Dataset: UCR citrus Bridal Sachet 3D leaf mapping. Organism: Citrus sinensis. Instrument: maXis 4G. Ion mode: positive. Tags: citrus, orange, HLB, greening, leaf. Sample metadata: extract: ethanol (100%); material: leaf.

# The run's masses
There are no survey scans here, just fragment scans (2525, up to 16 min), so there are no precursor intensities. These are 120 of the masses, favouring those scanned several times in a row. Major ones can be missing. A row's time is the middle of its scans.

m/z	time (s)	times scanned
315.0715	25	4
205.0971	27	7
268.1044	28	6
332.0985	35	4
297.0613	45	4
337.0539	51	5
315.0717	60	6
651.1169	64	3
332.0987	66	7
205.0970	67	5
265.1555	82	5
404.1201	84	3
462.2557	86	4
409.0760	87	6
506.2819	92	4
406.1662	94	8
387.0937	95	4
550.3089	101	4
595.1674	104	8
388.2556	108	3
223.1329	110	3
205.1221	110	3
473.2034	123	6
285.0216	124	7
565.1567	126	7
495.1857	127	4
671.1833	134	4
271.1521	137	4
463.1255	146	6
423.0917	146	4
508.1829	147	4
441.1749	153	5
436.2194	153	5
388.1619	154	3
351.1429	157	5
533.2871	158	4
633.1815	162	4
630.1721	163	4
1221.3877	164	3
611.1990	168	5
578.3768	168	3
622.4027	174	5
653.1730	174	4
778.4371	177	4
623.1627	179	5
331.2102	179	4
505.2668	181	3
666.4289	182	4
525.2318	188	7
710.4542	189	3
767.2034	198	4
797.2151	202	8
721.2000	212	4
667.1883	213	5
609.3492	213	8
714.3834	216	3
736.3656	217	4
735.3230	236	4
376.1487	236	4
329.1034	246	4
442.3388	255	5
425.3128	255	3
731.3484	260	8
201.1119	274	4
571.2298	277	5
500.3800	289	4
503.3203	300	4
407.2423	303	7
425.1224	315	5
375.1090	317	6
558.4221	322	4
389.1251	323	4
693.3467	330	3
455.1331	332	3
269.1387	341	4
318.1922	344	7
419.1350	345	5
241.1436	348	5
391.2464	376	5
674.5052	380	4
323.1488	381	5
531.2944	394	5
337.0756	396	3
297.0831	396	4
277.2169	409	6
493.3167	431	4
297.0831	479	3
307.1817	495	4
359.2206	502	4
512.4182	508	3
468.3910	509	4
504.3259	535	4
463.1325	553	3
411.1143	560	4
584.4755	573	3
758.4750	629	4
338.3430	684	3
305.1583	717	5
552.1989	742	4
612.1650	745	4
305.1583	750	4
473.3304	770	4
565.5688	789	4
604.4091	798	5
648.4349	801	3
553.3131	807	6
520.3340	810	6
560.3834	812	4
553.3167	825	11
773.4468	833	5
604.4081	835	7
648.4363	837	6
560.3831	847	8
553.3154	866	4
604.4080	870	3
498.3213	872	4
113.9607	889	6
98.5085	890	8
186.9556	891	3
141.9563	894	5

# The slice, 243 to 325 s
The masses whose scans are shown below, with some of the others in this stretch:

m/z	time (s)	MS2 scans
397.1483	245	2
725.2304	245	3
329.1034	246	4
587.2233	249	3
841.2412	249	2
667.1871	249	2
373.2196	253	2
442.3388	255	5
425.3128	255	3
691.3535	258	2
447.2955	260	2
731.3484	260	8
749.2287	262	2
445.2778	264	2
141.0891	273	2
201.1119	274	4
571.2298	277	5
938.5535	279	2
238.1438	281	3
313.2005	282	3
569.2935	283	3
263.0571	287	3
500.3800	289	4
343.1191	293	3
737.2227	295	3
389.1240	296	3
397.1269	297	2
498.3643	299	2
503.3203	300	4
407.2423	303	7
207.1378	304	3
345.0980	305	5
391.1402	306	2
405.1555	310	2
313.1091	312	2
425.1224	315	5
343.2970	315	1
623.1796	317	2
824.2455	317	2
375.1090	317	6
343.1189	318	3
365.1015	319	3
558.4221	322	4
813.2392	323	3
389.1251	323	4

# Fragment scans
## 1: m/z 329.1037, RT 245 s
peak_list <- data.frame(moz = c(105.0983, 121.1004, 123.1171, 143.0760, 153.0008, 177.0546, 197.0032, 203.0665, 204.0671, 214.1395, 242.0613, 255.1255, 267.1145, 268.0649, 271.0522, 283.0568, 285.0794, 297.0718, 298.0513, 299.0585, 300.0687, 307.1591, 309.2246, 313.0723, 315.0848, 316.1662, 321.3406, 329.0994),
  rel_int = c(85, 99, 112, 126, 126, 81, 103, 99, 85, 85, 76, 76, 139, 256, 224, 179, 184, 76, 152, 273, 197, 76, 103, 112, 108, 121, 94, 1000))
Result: Composition C18H17O6+; not identified further. This scan alone may not settle the call. Some main peaks are unassigned, so the spectrum may be mixed.

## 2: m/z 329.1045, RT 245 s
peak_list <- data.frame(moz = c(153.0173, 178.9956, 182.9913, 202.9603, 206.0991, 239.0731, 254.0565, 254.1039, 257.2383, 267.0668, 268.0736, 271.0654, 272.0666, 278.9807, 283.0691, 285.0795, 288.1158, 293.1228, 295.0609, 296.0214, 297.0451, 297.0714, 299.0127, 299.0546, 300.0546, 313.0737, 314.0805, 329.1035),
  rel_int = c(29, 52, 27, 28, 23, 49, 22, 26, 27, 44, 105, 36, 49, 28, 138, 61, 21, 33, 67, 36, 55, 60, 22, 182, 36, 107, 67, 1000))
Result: Ion formula probably C18H17O6+.

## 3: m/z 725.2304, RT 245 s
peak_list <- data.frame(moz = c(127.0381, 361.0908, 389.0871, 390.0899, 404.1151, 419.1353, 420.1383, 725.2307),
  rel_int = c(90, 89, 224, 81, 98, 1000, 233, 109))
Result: [M+H]+ of C33H40O18; a weak lead is Natsudaidain 3-(4-O-3-hydroxy-3-methylglutaroylglucoside), COc1ccc(-c2oc3c(OC)c(OC)c(OC)c(OC)c3c(=O)c2OC2OC(CO)C(OC(=O)CC(C)(O)CC(=O)O)C(O)C2O)cc1OC or something close to it. Likely class: Flavonoids.
Annotated peaks:
725.2307: C33H41O18+ precursor
389.0871: C19H17O9+
361.0908: C18H17O8+
127.0381: C6H7O3+
Chance of each structure for C33H40O18 [M+H]+:
Natsudaidain 3-(4-O-3-hydroxy-3-methylglutaroylglucoside), COc1ccc(-c2oc3c(OC)c(OC)c(OC)c(OC)c3c(=O)c2OC2OC(CO)C(OC(=O)CC(C)(O)CC(=O)O)C(O)C2O)cc1OC, p=0.43
COc1ccc(-c2oc3c(OC)c(OC)c(OC)c(OC)c3c(=O)c2OC2OC(COC(=O)CC(C)(O)CC(=O)O)C(O)C(O)C2O)cc1OC, p=0.36
not listed, p=0.21

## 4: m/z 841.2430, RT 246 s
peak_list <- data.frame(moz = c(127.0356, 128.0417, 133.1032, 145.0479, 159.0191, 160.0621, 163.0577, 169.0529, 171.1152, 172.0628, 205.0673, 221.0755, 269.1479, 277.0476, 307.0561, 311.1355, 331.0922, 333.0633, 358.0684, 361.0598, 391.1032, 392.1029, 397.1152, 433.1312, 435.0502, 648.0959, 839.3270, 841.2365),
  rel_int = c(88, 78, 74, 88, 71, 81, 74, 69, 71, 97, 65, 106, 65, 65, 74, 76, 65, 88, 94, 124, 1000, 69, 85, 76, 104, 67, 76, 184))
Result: Ion formula probably C37H45O22+. This scan alone may not settle the call.
Annotated peaks:
841.2365: C37H45O22+ precursor
433.1312: C18H25O12+
361.0598: C10H17O14+
333.0633: C9H17O13+
331.0922: C21H15O4+
311.1355: C12H23O9+
277.0476: C17H9O4+
171.1152: C13H15+
145.0479: C6H9O4+

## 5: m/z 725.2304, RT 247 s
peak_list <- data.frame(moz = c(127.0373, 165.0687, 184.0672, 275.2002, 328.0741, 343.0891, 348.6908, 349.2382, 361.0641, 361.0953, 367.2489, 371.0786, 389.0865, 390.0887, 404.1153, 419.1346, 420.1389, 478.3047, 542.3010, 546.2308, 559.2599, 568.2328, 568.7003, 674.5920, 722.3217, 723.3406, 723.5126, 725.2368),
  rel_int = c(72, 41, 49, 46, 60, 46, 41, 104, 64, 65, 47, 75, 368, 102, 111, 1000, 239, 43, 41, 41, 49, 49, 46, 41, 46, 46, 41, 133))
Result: Ion C33H41O18+, likely [M+H]+ of C33H40O18; structure open.
Annotated peaks:
389.0865: C19H17O9+
371.0786: C12H19O13+
367.2489: C21H35O5+
361.0953: C11H21O13+
349.2382: C21H33O4+
343.0891: C11H19O12+
275.2002: C18H27O2+
165.0687: C13H9+
127.0373: C6H7O3+
Chance of each structure for C33H40O18 [M+H]+:
COc1ccc(-c2oc3c(OC)c(OC)c(OC)c(OC)c3c(=O)c2OC2OC(COC(=O)CC(C)(O)CC(=O)O)C(O)C(O)C2O)cc1OC, p=0.19
Natsudaidain 3-(4-O-3-hydroxy-3-methylglutaroylglucoside), COc1ccc(-c2oc3c(OC)c(OC)c(OC)c(OC)c3c(=O)c2OC2OC(CO)C(OC(=O)CC(C)(O)CC(=O)O)C(O)C2O)cc1OC, p=0.16
not listed, p=0.65

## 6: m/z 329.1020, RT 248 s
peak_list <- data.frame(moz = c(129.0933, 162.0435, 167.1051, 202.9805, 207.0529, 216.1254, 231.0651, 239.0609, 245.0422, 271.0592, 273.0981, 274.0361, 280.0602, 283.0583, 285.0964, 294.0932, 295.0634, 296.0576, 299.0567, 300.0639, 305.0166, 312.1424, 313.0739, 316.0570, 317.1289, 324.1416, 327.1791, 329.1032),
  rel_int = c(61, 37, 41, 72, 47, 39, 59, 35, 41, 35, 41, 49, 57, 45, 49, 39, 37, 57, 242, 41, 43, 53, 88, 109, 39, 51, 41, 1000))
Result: Ion formula probably C18H17O6+.

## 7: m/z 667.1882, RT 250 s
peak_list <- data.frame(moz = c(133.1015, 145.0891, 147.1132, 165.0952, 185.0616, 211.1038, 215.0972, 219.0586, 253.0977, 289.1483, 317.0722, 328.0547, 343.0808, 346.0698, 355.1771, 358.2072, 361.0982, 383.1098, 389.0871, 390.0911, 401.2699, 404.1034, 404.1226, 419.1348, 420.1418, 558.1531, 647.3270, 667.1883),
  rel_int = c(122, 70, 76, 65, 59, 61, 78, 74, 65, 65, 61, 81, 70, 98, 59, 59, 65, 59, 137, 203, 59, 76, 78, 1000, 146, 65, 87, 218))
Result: Ion formula probably C30H35O17+.
Annotated peaks:
667.1883: C30H35O17+ precursor
389.0871: C19H17O9+
383.1098: C21H19O7+
355.1771: C18H27O7+
343.0808: C18H15O7+
317.0722: C9H17O12+
253.0977: C20H13+
133.1015: C10H13+

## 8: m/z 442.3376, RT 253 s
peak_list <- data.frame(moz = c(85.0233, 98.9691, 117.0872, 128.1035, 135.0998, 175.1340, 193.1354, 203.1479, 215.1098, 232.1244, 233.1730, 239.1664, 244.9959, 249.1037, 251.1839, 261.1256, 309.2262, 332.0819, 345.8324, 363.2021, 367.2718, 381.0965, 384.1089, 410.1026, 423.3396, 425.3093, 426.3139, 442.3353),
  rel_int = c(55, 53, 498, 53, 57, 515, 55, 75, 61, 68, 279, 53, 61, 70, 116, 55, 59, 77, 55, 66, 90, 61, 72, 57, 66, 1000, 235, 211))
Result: Composition C21H48NO8+; not identified further. Likely class: Organooxygen compounds.
Annotated peaks:
442.3353: C21H48NO8+ precursor
425.3093: C21H45O8+ (NH3 lost)
309.2262: C15H33O6+ (C6H15NO2 lost)
251.1839: C12H27O5+ (C9H21NO3 lost)
233.1730: C12H25O4+
135.0998: C6H15O3+

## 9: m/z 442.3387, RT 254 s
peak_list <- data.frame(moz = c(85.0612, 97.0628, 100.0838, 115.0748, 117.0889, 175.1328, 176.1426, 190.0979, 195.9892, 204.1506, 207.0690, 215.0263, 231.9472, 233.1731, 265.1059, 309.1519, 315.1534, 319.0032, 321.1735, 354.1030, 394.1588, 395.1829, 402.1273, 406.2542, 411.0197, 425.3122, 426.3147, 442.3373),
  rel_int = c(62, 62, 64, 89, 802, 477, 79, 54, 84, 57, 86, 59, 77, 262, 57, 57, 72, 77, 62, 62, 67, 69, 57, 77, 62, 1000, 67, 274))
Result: [M+NH4]+ of C21H44O8; best candidate, uncertain: PPG (7), CC(O)COC(C)COC(C)COC(C)COC(C)COC(C)COC(C)CO.
Annotated peaks:
442.3373: C21H48NO8+ precursor
425.3122: C21H45O8+ (NH3 lost)
233.1731: C12H25O4+
176.1426: C12H18N+
175.1328: C9H19O3+
115.0748: C6H11O2+
Chance of each structure for C21H44O8 [M+NH4]+:
PPG (7), CC(O)COC(C)COC(C)COC(C)COC(C)COC(C)COC(C)CO, p=0.57
not listed, p=0.43

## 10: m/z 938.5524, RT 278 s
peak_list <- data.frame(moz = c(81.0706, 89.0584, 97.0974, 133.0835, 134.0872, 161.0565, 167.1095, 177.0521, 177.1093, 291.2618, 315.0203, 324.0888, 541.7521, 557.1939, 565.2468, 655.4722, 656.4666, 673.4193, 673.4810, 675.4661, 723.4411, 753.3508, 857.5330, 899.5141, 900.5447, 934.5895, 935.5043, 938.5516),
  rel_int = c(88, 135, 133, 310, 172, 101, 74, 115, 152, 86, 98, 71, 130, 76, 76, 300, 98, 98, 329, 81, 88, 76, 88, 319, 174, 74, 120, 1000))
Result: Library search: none. No confident formula. By mass alone: 89.0584 C4H9O2+, 81.0706 C6H9+. Possible markers: 89.0584 (polyethylene glycol unit).

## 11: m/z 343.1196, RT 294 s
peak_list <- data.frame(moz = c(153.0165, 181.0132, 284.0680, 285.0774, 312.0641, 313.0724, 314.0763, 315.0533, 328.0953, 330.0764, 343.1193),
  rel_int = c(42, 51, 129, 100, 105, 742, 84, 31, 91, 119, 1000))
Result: Formula C19H18O6, ion [M+H]+. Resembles 6-Demethoxytangeretin (COc1c(OC)cc(OC)c2c(=O)cc(-c3ccc(OC)cc3)oc12) but not peak for peak; possibly an isomer. (Phenylpropanoids and polyketides / Flavonoids).
Annotated peaks:
343.1193: C19H19O6+ precursor
313.0724: C17H13O6+ (C2H6 lost)
285.0774: C16H13O5+ (C3H6O lost)
181.0132: C8H5O5+ (C11H14O lost)
153.0165: C7H5O4+ (C12H14O2 lost)

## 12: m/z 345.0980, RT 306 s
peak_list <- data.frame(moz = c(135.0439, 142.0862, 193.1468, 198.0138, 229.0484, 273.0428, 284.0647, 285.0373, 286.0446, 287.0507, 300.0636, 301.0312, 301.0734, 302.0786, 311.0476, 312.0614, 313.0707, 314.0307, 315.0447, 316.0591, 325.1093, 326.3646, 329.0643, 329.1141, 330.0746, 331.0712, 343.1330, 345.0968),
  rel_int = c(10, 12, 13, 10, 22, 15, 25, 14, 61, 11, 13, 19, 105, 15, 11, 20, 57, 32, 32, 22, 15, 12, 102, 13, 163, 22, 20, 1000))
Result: Ion C18H17O7+, likely [M+H]+ of C18H16O7; structure open. Likely class: Flavonoids.
Annotated peaks:
345.0968: C18H17O7+ precursor
329.0643: C17H13O7+ (CH4 lost)
313.0707: C17H13O6+ (CH4O lost)
301.0312: C15H9O7+ (C3H8 lost)
285.0373: C15H9O6+ (C3H8O lost)
229.0484: C13H9O4+ (C5H8O3 lost)
135.0439: C8H7O2+
Chance of each structure for C18H16O7 [M+H]+:
Cirsilineol, COc1cc(-c2cc(=O)c3c(O)c(OC)c(OC)cc3o2)ccc1O, p=0.08
3,5-dihydroxy-2-(3,4,5-trimethoxyphenyl)chromen-4-one, COc1cc(-c2oc3cccc(O)c3c(=O)c2O)cc(OC)c1OC, p=0.05
COc1cc(-c2cc(=O)c3c(OC)cc(O)cc3o2)cc(OC)c1O, p=0.04
not listed, p=0.83

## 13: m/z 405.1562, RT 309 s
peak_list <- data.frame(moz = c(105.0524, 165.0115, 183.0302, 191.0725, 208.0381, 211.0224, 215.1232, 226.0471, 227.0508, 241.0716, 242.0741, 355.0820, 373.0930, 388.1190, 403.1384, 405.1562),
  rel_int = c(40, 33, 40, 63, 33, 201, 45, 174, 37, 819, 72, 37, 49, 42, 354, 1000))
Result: Ion C21H25O8+, likely [M+H]+ of C21H24O8; structure open.
Annotated peaks:
405.1562: C21H25O8+ precursor
241.0716: C11H13O6+ (C10H12O2 lost)
211.0224: C9H7O6+ (C12H18O2 lost)
Chance of each structure for C21H24O8 [M+H]+:
Citromitin, COc1ccc(C2CC(=O)c3c(OC)c(OC)c(OC)c(OC)c3O2)cc1OC, p=0.41
COc1c(C)cc(C2CC(=O)c3c(OC)c(OC)c(OC)c(OC)c3O2)cc1O, p=0.05
COc1ccc(C=CC(=O)c2c(O)c(OC)c(OC)c(OC)c2OC)cc1OC, p=0.05
not listed, p=0.49

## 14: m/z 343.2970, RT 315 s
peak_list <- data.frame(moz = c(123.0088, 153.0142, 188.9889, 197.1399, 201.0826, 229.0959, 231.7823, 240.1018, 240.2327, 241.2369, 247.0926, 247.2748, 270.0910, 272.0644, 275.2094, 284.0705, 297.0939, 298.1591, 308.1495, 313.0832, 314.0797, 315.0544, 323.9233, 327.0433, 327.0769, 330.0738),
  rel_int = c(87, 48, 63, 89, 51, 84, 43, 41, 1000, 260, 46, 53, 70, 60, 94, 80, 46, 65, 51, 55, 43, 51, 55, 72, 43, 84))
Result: Ion formula probably C19H39N2O3+.
Annotated peaks:
240.2327: C15H30NO+ (C4H9NO2 lost)

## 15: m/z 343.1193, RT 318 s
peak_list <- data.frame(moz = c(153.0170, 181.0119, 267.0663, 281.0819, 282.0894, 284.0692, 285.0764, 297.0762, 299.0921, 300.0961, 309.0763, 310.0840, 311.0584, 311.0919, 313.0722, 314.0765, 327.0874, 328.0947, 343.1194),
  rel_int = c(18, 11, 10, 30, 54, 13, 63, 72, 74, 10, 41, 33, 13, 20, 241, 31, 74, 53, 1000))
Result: [M+H]+, C19H18O6, COc1ccc(-c2cc(=O)c3c(OC)c(OC)c(OC)cc3o2)cc1, Scutellarein tetramethyl ether [level 2]. Belongs to Flavonoids.
Annotated peaks:
343.1194: C19H19O6+ precursor
327.0874: C18H15O6+ (CH4 lost)
313.0722: C17H13O6+ (C2H6 lost)
311.0919: C18H15O5+ (CH4O lost)
309.0763: C18H13O5+
299.0921: C17H15O5+ (C2H4O lost)
297.0762: C17H13O5+ (C2H6O lost)
285.0764: C16H13O5+ (C3H6O lost)
281.0819: C17H13O4+ (C2H6O2 lost)
267.0663: C16H11O4+ (C3H8O2 lost)
181.0119: C8H5O5+ (C11H14O lost)
153.0170: C7H5O4+ (C12H14O2 lost)

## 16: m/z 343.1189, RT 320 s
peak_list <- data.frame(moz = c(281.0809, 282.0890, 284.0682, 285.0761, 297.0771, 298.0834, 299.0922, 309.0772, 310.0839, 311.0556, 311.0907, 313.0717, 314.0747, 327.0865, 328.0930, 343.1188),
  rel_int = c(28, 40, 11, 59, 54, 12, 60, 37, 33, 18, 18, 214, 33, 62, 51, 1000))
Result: Neutral formula C19H18O6 ([M+H]+); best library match Scutellarein tetramethyl ether, SMILES COc1ccc(-c2cc(=O)c3c(OC)c(OC)c(OC)cc3o2)cc1. Belongs to Flavonoids.
Annotated peaks:
343.1188: C19H19O6+ precursor
327.0865: C18H15O6+ (CH4 lost)
313.0717: C17H13O6+ (C2H6 lost)
311.0907: C18H15O5+ (CH4O lost)
309.0772: C18H13O5+
299.0922: C17H15O5+ (C2H4O lost)
297.0771: C17H13O5+ (C2H6O lost)
285.0761: C16H13O5+ (C3H6O lost)
281.0809: C17H13O4+ (C2H6O2 lost)

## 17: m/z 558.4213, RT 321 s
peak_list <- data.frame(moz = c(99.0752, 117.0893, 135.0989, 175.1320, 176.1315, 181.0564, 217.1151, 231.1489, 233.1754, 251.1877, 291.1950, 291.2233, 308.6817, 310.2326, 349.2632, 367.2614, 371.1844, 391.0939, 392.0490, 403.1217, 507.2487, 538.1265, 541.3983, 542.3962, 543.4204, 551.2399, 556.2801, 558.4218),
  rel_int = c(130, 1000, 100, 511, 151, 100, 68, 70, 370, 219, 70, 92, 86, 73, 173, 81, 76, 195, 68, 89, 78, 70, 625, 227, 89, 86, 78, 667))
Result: Composition C27H60NO10+; not identified further. Another ion of the same compound would help confirm this.
Annotated peaks:
558.4218: C27H60NO10+ precursor
291.1950: C18H27O3+
233.1754: C12H25O4+
175.1320: C9H19O3+
117.0893: C6H13O2+

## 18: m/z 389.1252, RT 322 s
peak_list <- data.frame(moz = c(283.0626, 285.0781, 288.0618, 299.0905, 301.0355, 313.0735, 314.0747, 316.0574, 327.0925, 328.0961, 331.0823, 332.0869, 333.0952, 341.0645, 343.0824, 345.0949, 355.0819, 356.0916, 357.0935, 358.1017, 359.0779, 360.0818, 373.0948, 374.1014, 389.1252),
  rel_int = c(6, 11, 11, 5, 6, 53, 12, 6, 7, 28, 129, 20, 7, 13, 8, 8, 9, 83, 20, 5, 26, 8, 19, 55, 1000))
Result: Artemetin, COc1ccc(-c2oc3cc(OC)c(OC)c(O)c3c(=O)c2OC)cc1OC or a close isomer (C20H20O8, [M+H]+). Likely class: Flavonoids.
Annotated peaks:
389.1252: C20H21O8+ precursor
359.0779: C18H15O8+ (C2H6 lost)
355.0819: C19H15O7+
345.0949: C18H17O7+ (C2H4O lost)
343.0824: C18H15O7+ (C2H6O lost)
341.0645: C18H13O7+
333.0952: C17H17O7+ (C3H4O lost)
331.0823: C17H15O7+ (C3H6O lost)
301.0355: C15H9O7+ (C5H12O lost)
299.0905: C17H15O5+ (C3H6O3 lost)
Chance of each structure for C20H20O8 [M+H]+:
Artemetin, COc1ccc(-c2oc3cc(OC)c(OC)c(O)c3c(=O)c2OC)cc1OC, p=0.22
not listed, p=0.78

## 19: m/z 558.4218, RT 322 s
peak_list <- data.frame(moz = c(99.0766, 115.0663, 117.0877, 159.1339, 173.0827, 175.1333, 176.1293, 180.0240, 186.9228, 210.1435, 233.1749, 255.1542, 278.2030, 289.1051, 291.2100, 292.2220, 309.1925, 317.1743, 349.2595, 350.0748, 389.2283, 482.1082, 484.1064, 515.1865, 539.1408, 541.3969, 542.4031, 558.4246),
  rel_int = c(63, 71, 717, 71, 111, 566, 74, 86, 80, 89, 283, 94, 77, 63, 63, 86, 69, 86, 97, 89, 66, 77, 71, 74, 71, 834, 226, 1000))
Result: Composition C27H60NO10+; not identified further. Another ion of the same compound would help confirm this.
Annotated peaks:
558.4246: C27H60NO10+ precursor
541.3969: C27H57O10+ (NH3 lost)
291.2100: C22H27+
233.1749: C12H25O4+
175.1333: C9H19O3+

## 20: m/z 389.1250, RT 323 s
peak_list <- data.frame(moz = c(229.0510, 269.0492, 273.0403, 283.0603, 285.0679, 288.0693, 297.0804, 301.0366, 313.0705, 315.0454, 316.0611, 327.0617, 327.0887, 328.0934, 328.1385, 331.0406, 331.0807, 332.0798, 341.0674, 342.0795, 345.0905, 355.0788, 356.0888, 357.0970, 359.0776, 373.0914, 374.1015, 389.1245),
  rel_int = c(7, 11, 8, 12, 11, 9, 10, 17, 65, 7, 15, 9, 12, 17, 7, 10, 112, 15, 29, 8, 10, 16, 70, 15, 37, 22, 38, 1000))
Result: Tentative: Artemetin (C20H20O8, [M+H]+), c1(O)c(OC)c(OC)cc2oc(-c3ccc(OC)c(OC)c3)c(OC)c(=O)c12, or a close isomer. Compound class: Flavonoids.
Annotated peaks:
389.1245: C20H21O8+ precursor
373.0914: C19H17O8+ (CH4 lost)
359.0776: C18H15O8+ (C2H6 lost)
355.0788: C19H15O7+
341.0674: C18H13O7+
331.0807: C17H15O7+ (C3H6O lost)
313.0705: C17H13O6+ (C3H8O2 lost)
283.0603: C16H11O5+ (C4H10O3 lost)

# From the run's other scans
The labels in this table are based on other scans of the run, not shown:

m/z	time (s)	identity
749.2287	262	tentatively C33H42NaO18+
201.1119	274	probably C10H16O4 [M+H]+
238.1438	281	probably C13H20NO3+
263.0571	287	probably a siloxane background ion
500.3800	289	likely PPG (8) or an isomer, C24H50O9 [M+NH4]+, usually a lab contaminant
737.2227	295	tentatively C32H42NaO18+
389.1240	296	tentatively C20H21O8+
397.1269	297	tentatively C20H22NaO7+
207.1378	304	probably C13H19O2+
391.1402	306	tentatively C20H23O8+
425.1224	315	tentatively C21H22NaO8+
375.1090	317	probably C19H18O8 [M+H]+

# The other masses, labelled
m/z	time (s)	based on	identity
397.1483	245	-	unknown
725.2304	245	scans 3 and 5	tentatively Natsudaidain 3-(4-O-3-hydroxy-3-methylglutaroylglucoside) or an isomer, C33H40O18 [M+H]+
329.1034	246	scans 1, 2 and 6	probably C18H17O6+ (the spectrum may be mixed)
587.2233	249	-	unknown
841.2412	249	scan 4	tentatively C37H45O22+
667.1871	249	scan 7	tentatively C30H35O17+
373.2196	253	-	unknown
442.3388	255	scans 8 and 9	tentatively PPG (7), C21H44O8 [M+NH4]+, usually a lab contaminant
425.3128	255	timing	probably [M+H]+ of the molecule that gives 442.3388 (tentatively PPG (7)), usually a lab contaminant
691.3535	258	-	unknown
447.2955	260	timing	probably [M+Na]+ of the molecule that gives 442.3388 (tentatively PPG (7)), usually a lab contaminant
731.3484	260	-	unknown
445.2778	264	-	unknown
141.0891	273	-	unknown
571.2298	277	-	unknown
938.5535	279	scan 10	unknown
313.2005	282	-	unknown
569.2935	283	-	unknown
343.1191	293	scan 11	tentatively 6-Demethoxytangeretin or an isomer, C19H18O6 [M+H]+
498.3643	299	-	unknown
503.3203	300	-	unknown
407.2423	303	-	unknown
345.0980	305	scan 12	probably C18H16O7 [M+H]+
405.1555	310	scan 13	probably C21H24O8 [M+H]+
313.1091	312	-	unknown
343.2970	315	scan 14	tentatively C19H39N2O3+
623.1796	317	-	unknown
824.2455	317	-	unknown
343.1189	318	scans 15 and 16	putatively Scutellarein tetramethyl ether, C19H18O6 [M+H]+
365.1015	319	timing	probably [M+Na]+ of the molecule that gives 343.1189 (putatively Scutellarein tetramethyl ether)
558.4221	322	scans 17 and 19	probably C27H60NO10+
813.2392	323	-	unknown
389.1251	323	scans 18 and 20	Artemetin or an isomer, C20H20O8 [M+H]+

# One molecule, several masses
- At 255 s, 3 masses probably come from one molecule, tentatively PPG (7) (C21H44O8), usually a lab contaminant: 442.3388 [M+NH4]+, 425.3128 [M+H]+ and 447.2955 [M+Na]+.
- At 318 s, 2 masses probably come from one molecule, putatively Scutellarein tetramethyl ether (C19H18O6): 343.1189 [M+H]+ and 365.1015 [M+Na]+.